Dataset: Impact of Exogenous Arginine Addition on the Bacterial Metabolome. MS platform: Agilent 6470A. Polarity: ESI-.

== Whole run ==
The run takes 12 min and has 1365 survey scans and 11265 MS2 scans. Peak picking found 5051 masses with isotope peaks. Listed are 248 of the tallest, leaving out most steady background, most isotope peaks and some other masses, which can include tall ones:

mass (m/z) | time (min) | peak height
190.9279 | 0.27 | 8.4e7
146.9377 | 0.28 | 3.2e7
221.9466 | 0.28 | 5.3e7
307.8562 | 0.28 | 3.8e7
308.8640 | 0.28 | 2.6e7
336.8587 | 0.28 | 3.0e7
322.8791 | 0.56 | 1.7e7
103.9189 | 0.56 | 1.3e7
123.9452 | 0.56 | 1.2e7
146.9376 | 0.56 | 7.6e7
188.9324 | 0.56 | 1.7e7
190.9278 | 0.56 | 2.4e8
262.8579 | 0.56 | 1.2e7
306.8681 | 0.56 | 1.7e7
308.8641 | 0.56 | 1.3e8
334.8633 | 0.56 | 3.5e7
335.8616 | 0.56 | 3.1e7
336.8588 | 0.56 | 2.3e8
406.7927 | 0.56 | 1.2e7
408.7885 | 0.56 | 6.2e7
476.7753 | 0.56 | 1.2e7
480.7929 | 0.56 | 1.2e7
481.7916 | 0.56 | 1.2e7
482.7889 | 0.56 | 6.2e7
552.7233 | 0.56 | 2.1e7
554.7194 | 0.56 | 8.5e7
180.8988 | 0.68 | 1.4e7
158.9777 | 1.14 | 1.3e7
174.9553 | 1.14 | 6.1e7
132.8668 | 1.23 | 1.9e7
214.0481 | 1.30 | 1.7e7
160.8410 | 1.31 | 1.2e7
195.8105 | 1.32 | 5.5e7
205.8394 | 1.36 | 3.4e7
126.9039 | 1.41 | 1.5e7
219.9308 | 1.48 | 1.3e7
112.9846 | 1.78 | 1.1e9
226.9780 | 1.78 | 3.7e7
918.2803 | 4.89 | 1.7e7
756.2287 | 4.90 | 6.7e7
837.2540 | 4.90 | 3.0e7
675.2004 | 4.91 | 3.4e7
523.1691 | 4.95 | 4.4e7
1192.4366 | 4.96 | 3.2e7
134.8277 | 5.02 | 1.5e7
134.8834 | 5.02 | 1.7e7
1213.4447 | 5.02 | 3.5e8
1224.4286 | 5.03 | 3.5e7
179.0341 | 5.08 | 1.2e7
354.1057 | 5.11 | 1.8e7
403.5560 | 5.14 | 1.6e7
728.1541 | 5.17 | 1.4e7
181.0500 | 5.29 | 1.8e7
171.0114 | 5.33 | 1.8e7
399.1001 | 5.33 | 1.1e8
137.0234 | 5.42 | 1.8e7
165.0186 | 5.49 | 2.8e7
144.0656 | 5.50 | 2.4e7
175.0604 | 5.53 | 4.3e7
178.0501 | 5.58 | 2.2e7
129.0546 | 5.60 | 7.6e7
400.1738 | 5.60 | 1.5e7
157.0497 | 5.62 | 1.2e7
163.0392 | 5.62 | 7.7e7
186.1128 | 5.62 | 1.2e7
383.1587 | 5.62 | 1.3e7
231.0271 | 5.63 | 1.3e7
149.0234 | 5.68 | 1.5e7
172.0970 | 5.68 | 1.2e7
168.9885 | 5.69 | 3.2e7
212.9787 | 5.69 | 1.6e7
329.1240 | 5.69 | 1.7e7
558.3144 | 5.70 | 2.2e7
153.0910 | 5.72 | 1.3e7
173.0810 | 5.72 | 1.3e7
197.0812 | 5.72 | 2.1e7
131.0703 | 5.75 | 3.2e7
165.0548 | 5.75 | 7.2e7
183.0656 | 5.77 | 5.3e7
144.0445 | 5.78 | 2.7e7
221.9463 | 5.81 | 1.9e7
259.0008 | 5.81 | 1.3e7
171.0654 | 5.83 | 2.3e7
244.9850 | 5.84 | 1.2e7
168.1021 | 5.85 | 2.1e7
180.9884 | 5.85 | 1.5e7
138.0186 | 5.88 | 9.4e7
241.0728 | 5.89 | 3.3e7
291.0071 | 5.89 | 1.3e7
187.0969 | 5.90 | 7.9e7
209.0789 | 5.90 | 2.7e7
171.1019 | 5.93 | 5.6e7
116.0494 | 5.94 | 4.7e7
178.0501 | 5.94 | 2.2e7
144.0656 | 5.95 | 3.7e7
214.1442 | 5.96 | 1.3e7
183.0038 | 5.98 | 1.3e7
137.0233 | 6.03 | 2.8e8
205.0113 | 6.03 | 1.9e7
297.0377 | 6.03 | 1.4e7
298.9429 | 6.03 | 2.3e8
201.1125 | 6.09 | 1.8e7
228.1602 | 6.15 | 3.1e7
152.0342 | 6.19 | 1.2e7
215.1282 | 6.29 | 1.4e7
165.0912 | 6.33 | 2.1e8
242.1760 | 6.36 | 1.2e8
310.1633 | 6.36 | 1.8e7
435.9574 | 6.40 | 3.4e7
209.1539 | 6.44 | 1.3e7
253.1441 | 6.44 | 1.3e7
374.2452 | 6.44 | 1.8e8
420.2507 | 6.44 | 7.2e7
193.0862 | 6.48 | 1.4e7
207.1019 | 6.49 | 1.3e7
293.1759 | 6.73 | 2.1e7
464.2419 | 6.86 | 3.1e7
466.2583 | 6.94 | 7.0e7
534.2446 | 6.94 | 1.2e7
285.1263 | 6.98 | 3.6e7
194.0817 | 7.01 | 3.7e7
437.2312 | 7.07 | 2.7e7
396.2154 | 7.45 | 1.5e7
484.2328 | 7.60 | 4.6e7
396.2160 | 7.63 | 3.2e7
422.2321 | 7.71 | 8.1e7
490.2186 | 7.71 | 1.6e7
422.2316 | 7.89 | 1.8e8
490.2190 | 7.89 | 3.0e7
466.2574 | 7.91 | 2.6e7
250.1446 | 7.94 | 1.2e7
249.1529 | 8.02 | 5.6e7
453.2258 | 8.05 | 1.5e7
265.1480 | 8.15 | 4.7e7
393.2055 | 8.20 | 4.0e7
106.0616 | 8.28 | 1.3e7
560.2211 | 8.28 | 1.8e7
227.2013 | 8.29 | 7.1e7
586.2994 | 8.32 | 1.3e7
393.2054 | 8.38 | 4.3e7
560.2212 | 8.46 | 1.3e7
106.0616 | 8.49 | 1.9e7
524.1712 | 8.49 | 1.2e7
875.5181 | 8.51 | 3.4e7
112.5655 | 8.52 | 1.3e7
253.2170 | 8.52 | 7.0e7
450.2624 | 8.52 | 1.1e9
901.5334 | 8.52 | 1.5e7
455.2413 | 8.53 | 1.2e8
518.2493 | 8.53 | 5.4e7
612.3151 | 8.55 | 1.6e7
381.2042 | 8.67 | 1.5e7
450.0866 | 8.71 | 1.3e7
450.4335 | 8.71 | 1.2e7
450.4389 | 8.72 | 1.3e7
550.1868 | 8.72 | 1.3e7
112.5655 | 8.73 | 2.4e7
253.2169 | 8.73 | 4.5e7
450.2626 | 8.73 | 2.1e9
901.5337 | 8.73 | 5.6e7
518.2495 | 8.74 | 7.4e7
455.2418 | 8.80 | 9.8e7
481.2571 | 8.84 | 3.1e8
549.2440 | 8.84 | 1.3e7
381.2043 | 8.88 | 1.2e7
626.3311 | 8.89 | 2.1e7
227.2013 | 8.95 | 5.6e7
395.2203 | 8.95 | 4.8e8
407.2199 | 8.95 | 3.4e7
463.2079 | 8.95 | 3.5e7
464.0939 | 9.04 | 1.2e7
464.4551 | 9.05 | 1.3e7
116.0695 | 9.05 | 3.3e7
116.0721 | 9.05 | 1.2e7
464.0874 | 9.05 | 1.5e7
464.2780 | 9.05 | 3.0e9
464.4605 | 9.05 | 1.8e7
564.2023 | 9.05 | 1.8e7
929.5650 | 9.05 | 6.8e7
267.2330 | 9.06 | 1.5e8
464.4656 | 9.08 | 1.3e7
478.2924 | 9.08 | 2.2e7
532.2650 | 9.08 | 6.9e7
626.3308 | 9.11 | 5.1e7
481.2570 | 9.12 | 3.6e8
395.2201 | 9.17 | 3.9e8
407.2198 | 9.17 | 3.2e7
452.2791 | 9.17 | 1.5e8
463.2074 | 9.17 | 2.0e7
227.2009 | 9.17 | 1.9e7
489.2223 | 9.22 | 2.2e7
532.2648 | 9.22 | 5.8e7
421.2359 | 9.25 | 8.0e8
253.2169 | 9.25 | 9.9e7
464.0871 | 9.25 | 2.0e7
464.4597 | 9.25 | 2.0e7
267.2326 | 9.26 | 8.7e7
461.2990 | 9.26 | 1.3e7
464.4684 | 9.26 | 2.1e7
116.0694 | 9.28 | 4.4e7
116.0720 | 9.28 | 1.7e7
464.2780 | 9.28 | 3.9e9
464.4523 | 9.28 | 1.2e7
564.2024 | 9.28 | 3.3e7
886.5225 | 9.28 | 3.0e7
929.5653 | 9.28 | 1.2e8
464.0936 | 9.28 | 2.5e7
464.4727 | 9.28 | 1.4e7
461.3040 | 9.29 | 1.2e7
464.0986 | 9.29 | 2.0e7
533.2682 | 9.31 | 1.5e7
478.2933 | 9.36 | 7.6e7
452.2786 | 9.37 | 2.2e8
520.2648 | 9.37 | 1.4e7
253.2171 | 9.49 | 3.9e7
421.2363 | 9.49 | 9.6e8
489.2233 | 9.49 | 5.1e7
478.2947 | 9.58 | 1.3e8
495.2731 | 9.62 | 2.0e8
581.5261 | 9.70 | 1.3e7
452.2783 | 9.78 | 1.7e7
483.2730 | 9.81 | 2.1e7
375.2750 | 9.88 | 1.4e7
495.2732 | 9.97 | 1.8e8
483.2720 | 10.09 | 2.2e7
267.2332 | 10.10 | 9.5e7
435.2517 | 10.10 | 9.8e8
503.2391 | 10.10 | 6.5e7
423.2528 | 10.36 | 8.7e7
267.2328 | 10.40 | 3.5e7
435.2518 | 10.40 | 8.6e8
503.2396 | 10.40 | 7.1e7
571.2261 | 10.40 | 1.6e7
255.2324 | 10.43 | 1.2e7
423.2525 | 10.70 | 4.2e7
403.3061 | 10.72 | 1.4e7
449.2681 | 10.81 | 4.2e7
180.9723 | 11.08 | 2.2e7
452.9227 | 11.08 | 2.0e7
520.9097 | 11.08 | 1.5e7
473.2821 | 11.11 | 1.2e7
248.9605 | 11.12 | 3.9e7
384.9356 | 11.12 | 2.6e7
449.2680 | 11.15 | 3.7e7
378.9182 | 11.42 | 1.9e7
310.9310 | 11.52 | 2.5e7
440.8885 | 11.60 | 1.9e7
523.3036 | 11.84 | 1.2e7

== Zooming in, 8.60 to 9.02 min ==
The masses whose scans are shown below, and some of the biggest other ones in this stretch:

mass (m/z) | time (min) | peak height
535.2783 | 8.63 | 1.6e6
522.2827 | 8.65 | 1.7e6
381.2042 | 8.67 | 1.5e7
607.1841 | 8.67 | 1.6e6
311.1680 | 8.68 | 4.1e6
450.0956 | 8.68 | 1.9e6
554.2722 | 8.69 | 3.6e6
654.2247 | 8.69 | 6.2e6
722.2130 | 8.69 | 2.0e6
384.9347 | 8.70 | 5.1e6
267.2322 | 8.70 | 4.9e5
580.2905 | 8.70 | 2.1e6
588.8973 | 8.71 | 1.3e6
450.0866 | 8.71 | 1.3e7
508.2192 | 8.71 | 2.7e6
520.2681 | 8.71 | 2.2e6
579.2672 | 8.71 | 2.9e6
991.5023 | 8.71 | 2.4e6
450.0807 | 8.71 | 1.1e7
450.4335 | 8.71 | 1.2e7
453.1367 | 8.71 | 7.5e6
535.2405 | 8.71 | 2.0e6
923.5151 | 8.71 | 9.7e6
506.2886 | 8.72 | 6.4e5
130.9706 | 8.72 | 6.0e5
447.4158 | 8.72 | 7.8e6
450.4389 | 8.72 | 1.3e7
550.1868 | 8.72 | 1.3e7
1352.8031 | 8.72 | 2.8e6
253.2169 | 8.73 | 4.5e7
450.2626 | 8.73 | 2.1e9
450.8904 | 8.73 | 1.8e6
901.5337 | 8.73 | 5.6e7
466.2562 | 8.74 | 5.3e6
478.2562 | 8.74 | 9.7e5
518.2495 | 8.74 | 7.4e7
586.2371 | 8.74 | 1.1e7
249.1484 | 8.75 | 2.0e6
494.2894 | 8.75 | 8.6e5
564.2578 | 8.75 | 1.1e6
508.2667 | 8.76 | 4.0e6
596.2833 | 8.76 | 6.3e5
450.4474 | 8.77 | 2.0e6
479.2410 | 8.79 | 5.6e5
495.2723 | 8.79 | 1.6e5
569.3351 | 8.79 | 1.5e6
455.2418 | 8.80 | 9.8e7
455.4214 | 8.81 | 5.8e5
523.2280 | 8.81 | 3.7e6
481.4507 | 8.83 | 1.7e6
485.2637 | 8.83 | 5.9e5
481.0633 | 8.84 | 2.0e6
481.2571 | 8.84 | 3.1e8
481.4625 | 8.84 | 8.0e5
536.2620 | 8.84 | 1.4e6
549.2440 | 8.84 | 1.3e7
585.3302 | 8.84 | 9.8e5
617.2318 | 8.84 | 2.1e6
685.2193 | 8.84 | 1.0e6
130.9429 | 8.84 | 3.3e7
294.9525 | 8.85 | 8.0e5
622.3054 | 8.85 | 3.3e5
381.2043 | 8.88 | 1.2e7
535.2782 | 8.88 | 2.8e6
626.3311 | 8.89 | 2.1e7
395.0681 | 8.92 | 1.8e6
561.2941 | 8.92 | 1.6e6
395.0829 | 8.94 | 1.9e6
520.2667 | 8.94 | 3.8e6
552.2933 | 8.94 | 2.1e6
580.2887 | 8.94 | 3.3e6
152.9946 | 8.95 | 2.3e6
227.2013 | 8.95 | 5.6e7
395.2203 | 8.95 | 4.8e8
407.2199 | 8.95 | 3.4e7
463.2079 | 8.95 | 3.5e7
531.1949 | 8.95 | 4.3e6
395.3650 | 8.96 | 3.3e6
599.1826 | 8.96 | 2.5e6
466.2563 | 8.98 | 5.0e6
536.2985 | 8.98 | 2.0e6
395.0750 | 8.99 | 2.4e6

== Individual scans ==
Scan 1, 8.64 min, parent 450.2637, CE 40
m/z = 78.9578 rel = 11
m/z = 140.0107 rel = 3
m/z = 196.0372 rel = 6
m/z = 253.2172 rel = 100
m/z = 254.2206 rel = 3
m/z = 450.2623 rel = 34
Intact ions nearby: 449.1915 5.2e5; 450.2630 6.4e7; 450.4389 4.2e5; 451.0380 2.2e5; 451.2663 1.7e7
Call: Peaks explained: 253.2172 C16H29O2-, 196.0372 C5H11NO5P-, 78.9578 O3P-. Level 3: LPE 16:1 | C21H42NO7P | [M-H]-.

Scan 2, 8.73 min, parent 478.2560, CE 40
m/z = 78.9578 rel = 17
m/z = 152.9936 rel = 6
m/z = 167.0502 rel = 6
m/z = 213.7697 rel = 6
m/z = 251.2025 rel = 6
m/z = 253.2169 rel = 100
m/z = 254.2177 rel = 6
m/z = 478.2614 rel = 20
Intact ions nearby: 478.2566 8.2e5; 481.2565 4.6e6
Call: Ion C22H41NO8P-, likely [M-H]- of C22H42NO8P; structure open. This scan alone may not settle the call.
Possible structures for C22H42NO8P [M-H]- (probability): CCCCCCC=CCCCCCCCC(=O)OCCCOP(=O)(O)OCC(N)C(=O)O (0.06) | CCCCCCC=CCCCCCCCC(=O)OCC(O)COP(=O)(O)OCCNC=O (in silico) (0.03) | CCCCCC=CCCCCCCCC(=O)NCCOP(=O)(O)OCC(O)COC(C)=O (0.03) | CCCCC=CCCCCCCCC(=O)NCCOP(=O)(O)OCC(O)COC(=O)CC (0.03) | other (0.85)

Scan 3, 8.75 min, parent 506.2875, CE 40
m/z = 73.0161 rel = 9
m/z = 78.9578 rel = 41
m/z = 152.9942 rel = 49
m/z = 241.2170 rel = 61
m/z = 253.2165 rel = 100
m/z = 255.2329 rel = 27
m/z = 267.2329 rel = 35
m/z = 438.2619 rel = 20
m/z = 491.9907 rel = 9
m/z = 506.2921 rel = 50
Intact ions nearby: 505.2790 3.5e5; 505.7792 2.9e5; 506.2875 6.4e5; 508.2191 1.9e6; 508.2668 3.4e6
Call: Assigned ions: 253.2165 C16H29O2-, 241.2170 C15H29O2-, 152.9942 C3H6O5P-. Tentative composition C24H45NO8P-.

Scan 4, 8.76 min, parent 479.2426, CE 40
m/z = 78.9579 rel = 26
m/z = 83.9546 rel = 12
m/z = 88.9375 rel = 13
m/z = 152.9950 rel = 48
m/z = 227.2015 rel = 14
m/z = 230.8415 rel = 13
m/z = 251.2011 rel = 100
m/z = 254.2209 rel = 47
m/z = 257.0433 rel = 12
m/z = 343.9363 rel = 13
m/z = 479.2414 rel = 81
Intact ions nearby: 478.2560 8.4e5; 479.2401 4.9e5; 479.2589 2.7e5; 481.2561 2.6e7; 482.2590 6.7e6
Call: Peaks explained: 251.2011 C16H27O2-, 227.2015 C14H27O2-, 152.9950 C3H6O5P-, 78.9579 O3P-. Tentatively the lipid LPG 16:2 (C22H41O9P, [M-H]-).

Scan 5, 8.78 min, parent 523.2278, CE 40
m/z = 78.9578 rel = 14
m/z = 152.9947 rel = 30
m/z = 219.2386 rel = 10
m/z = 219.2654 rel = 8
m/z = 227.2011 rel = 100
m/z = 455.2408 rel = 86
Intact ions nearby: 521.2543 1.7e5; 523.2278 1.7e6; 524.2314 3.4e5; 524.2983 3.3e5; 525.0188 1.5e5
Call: Tentatively the lipid LPG 14:0 (C20H41O9P, [M-H+HCOONa]-). Another ion of the same compound would help confirm this.

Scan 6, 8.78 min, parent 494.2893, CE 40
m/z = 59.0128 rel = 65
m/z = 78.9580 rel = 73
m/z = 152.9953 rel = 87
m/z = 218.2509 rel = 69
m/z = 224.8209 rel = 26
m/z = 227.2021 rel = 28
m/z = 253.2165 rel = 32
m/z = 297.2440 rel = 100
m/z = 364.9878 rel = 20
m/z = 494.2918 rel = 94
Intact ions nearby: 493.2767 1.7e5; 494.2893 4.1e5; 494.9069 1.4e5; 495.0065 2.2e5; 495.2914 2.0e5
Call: Formula candidates: C23H45NO8P-, score 0.63. Top candidate: [M-H]- of C23H46NO8P. Under C23H45NO8P-: assigned product ions: 297.2440 C18H33O3-, 152.9953 C3H6O5P-, 78.9580 O3P-, 59.0128 C2H3O2-. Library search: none.

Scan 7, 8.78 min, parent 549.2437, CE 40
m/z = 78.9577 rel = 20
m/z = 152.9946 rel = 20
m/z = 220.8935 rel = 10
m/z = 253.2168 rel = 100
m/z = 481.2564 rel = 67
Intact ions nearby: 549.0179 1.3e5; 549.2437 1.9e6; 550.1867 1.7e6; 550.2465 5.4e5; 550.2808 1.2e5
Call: Probably LPG 16:1, C22H43O9P, as [M-H+HCOONa]-. Another ion of the same compound would help confirm this.

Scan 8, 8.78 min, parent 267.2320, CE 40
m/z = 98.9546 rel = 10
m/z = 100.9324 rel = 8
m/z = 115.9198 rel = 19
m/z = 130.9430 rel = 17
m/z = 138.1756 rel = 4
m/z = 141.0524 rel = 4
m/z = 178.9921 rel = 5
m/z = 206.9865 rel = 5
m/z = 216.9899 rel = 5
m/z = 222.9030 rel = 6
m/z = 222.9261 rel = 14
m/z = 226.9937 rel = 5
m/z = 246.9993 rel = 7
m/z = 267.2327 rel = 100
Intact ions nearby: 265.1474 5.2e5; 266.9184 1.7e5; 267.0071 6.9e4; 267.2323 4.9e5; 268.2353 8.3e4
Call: Composition C17H31O2-; not identified further. May be an in-source fragment.

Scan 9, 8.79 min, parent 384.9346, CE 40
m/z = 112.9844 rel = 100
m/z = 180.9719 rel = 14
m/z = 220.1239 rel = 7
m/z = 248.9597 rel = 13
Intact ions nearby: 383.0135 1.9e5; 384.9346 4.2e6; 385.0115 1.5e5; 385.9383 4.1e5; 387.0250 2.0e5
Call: Reads as salt cluster ion (C6O6F9Na2-).

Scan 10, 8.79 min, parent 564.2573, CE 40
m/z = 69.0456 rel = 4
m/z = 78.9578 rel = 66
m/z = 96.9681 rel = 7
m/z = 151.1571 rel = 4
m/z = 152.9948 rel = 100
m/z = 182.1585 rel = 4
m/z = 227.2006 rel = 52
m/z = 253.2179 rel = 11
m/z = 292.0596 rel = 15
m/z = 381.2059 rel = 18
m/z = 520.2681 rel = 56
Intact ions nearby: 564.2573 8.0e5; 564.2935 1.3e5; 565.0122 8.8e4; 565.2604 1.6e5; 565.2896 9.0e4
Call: Precursor loses CO2 to 520.2681. Peaks explained: 520.2681 C24H43NO9P-, 227.2006 C14H27O2-, 152.9948 C3H6O5P-, 78.9578 O3P-. Tentative composition C25H43NO11P-.

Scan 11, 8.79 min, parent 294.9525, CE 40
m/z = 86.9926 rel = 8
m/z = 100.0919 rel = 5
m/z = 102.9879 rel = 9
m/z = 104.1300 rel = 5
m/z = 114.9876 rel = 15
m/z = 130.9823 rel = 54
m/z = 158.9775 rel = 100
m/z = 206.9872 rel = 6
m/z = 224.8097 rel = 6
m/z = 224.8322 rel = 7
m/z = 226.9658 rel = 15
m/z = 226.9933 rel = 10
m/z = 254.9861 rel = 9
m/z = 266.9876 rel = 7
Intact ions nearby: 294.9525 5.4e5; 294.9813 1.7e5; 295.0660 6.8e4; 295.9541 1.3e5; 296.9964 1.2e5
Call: Reads as inorganic or metal-containing ion.

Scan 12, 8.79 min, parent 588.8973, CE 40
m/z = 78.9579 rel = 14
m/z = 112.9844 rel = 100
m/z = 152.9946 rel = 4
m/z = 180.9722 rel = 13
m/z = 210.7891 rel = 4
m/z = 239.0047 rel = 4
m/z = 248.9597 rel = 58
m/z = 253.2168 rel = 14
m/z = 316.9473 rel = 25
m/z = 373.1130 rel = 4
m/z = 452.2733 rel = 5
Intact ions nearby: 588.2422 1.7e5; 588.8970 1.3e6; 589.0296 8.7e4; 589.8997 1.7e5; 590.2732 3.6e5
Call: Reads as inorganic or metal-containing ion.

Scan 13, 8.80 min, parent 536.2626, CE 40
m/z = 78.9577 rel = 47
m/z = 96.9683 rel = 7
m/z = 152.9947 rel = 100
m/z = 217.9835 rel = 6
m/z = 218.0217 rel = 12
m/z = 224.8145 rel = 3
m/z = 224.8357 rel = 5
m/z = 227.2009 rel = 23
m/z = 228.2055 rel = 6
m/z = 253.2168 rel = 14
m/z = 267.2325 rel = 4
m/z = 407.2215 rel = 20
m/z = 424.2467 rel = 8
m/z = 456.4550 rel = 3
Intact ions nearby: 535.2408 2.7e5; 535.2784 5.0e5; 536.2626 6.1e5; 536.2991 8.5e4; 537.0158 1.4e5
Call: Precursor loses C5H7NO3 to 407.2215. Assigned ions: 424.2467 C19H39NO7P-, 253.2168 C16H29O2-, 227.2009 C14H27O2-, 218.0217 C7H9NO5P-, 152.9947 C3H6O5P-, 78.9577 O3P-. Probably PS 18:1, C24H44NO10P, as [M-H]-.

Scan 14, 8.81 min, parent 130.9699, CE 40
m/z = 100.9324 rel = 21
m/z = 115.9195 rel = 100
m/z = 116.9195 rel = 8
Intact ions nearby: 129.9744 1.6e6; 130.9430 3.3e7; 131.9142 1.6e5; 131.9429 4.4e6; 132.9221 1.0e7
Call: Reads as inorganic or metal-containing ion. The spectrum may be mixed.

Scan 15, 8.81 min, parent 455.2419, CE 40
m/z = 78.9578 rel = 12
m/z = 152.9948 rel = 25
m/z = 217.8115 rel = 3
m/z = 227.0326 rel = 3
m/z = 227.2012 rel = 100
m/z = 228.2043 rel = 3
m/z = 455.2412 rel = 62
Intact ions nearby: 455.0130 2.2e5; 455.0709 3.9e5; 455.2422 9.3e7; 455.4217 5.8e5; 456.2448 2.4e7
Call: Comes out with scan 5, and the two masses fit one molecule, C20H41O9P, as [M-H+HCOONa]- there and [M-H]- here. Assigned ions: 227.2012 C14H27O2-, 152.9948 C3H6O5P-, 78.9578 O3P-. Level 3: LPG 14:0 | C20H41O9P | [M-H]-.

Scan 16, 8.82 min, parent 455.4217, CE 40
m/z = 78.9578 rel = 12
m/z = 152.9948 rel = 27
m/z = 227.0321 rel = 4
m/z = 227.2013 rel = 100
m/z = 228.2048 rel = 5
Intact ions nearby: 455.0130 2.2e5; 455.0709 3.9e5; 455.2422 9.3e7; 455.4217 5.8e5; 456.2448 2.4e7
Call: Formula candidates: C27H55N2O3-, score 0.35. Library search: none. The spectrum may be mixed.

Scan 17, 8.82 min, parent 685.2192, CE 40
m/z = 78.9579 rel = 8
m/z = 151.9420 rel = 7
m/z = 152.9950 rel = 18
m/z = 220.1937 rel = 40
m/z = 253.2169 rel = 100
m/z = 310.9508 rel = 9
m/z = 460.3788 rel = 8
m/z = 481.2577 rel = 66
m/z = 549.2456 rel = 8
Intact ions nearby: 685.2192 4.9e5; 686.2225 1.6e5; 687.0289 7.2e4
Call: Formula candidates: C31H43O13P2-, score 0.42. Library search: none.

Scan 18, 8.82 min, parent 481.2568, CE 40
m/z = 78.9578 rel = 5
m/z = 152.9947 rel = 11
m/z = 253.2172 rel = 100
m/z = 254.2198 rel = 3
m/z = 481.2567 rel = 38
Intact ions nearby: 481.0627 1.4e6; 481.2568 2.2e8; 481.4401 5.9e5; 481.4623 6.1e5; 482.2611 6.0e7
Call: Comes out with scan 7, and together they fit one molecule, C22H43O9P, as [M-H+HCOONa]- there and [M-H]- here. [M-H]- of LPG 16:1, C22H43O9P (rule-based lipid annotation).

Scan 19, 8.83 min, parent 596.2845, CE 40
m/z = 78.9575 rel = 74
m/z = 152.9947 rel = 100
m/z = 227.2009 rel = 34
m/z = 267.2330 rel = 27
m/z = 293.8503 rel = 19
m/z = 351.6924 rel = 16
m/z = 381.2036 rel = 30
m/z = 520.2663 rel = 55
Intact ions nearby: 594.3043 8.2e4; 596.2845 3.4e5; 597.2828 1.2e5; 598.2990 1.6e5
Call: Assigned ions: 520.2663 C24H43NO9P-, 267.2330 C17H31O2-, 227.2009 C14H27O2-, 152.9947 C3H6O5P-, 78.9575 O3P-. Tentative composition C26H47NO12P-.

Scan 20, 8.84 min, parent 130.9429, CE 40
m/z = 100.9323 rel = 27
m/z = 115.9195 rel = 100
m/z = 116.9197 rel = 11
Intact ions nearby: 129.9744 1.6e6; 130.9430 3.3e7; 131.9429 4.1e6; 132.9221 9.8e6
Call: Reads as inorganic or metal-containing ion.

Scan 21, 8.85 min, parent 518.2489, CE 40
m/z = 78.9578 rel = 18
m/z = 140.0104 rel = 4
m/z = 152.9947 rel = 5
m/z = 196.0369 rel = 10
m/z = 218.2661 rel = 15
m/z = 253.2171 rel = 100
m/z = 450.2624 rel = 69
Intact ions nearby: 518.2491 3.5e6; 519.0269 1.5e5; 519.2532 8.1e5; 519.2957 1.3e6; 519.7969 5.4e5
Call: This mass peaks at the same time as that of scan 1, and together they fit one molecule, C21H42NO7P, as [M-H]- there and [M-H+HCOONa]- here. Tentatively the lipid LPE 16:1 (C21H42NO7P, [M-H+HCOONa]-). Another ion of the same compound would help confirm this.

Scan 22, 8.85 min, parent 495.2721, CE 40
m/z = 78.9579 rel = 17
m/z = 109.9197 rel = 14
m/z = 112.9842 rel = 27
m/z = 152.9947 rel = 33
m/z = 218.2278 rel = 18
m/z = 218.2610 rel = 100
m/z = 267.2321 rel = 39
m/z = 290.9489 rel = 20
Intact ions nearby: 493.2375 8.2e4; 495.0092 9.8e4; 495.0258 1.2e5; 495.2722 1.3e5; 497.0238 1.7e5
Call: Fragments: 267.2321 C17H31O2-, 152.9947 C3H6O5P-. Tentative composition C23H44O9P-. Some main peaks are unassigned, so the spectrum may be mixed. The spectrum may be mixed.

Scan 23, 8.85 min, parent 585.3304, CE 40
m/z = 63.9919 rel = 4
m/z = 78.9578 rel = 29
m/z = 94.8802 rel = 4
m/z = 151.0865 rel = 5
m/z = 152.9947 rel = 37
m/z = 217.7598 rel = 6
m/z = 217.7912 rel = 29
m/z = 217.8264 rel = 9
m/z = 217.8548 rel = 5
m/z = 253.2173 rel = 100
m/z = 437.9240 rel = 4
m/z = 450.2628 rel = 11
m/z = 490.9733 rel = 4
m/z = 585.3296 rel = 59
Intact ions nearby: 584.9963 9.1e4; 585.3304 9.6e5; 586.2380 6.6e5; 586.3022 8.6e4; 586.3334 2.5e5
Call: Formula candidates: C29H50N2O8P-, score 0.12. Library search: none.

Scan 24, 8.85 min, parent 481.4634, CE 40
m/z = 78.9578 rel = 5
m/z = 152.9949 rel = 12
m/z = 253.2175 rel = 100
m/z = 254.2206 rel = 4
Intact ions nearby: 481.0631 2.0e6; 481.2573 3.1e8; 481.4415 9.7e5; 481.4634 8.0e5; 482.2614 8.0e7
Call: Formula candidates: C31H61O3-, score 0.71. Top candidate: [M-H]- of C31H62O3. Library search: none. The spectrum may be mixed.

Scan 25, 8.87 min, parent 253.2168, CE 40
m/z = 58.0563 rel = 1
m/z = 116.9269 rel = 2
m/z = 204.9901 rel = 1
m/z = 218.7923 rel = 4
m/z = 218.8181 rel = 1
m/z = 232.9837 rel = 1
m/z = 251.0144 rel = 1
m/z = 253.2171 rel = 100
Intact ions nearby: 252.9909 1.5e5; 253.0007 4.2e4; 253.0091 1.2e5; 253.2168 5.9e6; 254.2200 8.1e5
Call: This mass peaks at the same time as that of scan 1, whose fragments include this mass, so it may be a piece formed before the scan. Going by this scan only: Tentative composition C16H29O2-. May be an in-source fragment.

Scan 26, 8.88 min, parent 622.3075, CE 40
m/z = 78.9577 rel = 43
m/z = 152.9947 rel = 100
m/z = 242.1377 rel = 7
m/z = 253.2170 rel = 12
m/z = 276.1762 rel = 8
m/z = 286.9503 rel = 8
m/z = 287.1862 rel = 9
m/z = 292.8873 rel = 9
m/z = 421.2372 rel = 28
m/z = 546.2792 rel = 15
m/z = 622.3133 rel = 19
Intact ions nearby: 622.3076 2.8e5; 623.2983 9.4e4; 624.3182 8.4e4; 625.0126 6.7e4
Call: Peaks explained: 253.2170 C16H29O2-, 78.9577 O3P-. Ion C27H49N3O11P-, likely [M-H]- of C27H50N3O11P; structure open.

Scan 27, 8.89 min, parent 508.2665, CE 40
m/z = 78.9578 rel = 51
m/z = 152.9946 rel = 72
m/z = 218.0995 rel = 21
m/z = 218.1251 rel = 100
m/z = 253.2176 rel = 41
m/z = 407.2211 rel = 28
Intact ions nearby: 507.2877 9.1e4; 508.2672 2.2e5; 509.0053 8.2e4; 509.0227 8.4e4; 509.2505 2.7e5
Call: Assigned product ions: 152.9946 C3H6O5P-, 78.9578 O3P-. Composition C23H43NO9P-; not identified further.

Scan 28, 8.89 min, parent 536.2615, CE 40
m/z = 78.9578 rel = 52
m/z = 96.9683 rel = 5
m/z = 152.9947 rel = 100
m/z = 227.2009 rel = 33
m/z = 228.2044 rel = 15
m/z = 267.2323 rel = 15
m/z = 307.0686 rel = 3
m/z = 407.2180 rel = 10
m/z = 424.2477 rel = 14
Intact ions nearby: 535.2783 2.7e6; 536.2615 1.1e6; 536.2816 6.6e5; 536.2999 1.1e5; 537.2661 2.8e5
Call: Precursor loses C5H7NO3 to 407.2180. Peaks explained: 267.2323 C17H31O2-, 227.2009 C14H27O2-, 152.9947 C3H6O5P-, 78.9578 O3P-. Probably PS 18:1, C24H44NO10P, as [M-H]-.

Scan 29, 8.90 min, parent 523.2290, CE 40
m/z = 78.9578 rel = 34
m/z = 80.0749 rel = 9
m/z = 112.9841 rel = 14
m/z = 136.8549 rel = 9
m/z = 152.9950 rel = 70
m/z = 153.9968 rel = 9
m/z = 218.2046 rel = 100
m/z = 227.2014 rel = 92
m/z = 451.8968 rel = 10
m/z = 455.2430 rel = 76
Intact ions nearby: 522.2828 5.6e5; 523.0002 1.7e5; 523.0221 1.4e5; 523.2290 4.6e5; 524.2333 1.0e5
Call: Elutes with scan 15, and the two masses fit one molecule, C20H41O9P, as [M-H]- there and [M-H+HCOONa]- here. Tentatively the lipid LPG 14:0 (C20H41O9P, [M-H+HCOONa]-). Another ion of the same compound would help confirm this.

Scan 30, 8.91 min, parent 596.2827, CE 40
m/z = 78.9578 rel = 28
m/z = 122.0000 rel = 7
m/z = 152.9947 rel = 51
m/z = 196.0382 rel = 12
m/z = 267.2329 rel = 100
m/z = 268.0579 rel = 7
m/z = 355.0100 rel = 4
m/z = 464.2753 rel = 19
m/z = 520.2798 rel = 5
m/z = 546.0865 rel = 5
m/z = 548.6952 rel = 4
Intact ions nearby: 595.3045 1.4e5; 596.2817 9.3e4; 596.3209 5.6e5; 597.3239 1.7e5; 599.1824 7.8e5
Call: Assigned ions: 267.2329 C17H31O2-, 152.9947 C3H6O5P-, 78.9578 O3P-. Tentative composition C26H47NO12P-. The spectrum may be mixed.

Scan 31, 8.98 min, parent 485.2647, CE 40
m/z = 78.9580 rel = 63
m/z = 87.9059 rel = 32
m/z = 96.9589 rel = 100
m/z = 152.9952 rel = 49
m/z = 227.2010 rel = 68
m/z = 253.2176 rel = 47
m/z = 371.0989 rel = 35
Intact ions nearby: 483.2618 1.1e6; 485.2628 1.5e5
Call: Ion C23H43NaO7P-, likely [M+Na-2H]- of C23H45O7P; structure open. Another ion of the same compound would help confirm this.

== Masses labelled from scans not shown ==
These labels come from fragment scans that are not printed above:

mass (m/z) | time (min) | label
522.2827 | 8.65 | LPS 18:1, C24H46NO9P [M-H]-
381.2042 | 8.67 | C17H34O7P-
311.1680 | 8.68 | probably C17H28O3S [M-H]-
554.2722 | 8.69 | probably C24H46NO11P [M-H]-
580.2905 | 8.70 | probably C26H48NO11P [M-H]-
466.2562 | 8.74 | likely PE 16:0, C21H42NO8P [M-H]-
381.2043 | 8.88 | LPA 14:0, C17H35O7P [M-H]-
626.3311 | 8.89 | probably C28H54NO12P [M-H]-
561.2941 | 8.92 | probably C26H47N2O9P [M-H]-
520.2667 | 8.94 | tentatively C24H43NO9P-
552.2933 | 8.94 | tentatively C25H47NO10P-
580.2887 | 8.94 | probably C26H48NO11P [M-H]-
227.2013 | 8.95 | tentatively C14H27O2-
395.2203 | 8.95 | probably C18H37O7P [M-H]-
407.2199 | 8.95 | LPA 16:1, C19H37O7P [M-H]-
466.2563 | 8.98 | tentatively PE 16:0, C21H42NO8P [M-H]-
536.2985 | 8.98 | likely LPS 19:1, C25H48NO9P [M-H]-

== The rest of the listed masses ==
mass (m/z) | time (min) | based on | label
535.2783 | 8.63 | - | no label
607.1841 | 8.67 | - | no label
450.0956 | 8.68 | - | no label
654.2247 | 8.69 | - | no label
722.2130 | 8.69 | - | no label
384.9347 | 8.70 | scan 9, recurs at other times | probably a salt cluster ion (perhaps background, or a peak's tail)
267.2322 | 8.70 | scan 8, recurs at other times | probably C17H31O2- (perhaps background, or a peak's tail)
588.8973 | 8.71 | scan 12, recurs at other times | probably an inorganic or metal-containing ion (perhaps background, or a peak's tail)
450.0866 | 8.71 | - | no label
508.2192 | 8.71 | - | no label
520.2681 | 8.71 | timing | probably an in-source fragment of the molecule that gives 564.2578 (tentatively C25H43NO11P-)
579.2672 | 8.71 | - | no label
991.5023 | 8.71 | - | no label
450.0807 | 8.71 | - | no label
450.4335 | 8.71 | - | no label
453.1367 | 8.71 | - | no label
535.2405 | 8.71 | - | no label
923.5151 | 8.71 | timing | probably [2M+Na-2H]- of the molecule that gives 450.2626 (LPE 16:1)
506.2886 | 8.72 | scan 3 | tentatively C24H45NO8P-
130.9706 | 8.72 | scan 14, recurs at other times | probably an inorganic or metal-containing ion (perhaps background, or a peak's tail)
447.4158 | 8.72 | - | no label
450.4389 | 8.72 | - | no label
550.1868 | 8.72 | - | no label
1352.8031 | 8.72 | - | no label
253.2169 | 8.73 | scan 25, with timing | C16H29O2-, probably an in-source fragment of the molecule that gives 450.2626 (LPE 16:1)
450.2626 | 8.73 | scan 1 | LPE 16:1, C21H42NO7P [M-H]-
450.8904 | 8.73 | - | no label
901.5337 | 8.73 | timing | probably [2M-H]- of the molecule that gives 450.2626 (LPE 16:1)
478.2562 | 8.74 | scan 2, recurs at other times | probably C22H42NO8P [M-H]- (perhaps background, or a peak's tail)
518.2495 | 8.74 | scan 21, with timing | probably [M-H+HCOONa]- of the molecule that gives 450.2626 (LPE 16:1)
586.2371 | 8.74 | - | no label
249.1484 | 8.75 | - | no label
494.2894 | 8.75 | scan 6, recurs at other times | no label (perhaps background, or a peak's tail)
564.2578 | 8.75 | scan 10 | tentatively C25H43NO11P-
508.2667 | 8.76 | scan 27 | C23H43NO9P-
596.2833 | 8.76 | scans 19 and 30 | tentatively C26H47NO12P-
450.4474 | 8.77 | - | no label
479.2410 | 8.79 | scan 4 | tentatively LPG 16:2, C22H41O9P [M-H]-
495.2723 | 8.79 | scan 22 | tentatively C23H44O9P- (the spectrum may be mixed)
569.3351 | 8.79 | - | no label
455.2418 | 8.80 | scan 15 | LPG 14:0, C20H41O9P [M-H]-
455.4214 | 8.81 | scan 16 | no label
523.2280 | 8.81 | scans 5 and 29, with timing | probably [M-H+HCOONa]- of the molecule that gives 455.2418 (LPG 14:0)
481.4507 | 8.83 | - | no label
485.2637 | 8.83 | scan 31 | probably C23H45O7P [M+Na-2H]-
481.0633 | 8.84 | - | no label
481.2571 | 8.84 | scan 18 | LPG 16:1, C22H43O9P [M-H]-
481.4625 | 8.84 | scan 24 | no label
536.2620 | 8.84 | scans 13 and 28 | likely PS 18:1, C24H44NO10P [M-H]-
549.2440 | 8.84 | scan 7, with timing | probably [M-H+HCOONa]- of the molecule that gives 481.2571 (LPG 16:1)
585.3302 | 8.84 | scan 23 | no label
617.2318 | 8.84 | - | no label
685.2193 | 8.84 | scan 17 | no label
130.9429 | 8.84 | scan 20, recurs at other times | probably an inorganic or metal-containing ion (perhaps background, or a peak's tail)
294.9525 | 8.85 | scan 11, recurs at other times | probably an inorganic or metal-containing ion (perhaps background, or a peak's tail)
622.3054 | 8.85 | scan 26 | probably C27H50N3O11P [M-H]-
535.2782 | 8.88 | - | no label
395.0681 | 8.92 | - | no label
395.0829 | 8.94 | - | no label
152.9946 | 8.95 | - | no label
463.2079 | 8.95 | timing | probably [M-H+HCOONa]- of the molecule that gives 395.2203 (C18H37O7P)
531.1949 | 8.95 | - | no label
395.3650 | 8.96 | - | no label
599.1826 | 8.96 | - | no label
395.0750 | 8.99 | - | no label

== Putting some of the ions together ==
- At 8.73 min, 5 masses probably come from one molecule, LPE 16:1 (C21H42NO7P): 450.2626 [M-H]-, 518.2495 [M-H+HCOONa]-, 901.5337 [2M-H]-, 923.5151 [2M+Na-2H]- and 253.2169 fragment.
- At 8.80 min, 2 masses probably come from one molecule, LPG 14:0 (C20H41O9P): 455.2418 [M-H]- and 523.2280 [M-H+HCOONa]-.
- At 8.84 min, 2 masses probably come from one molecule, LPG 16:1 (C22H43O9P): 481.2571 [M-H]- and 549.2440 [M-H+HCOONa]-.
- At 8.95 min, 2 masses probably come from one molecule, C18H37O7P: 395.2203 [M-H]- and 463.2079 [M-H+HCOONa]-.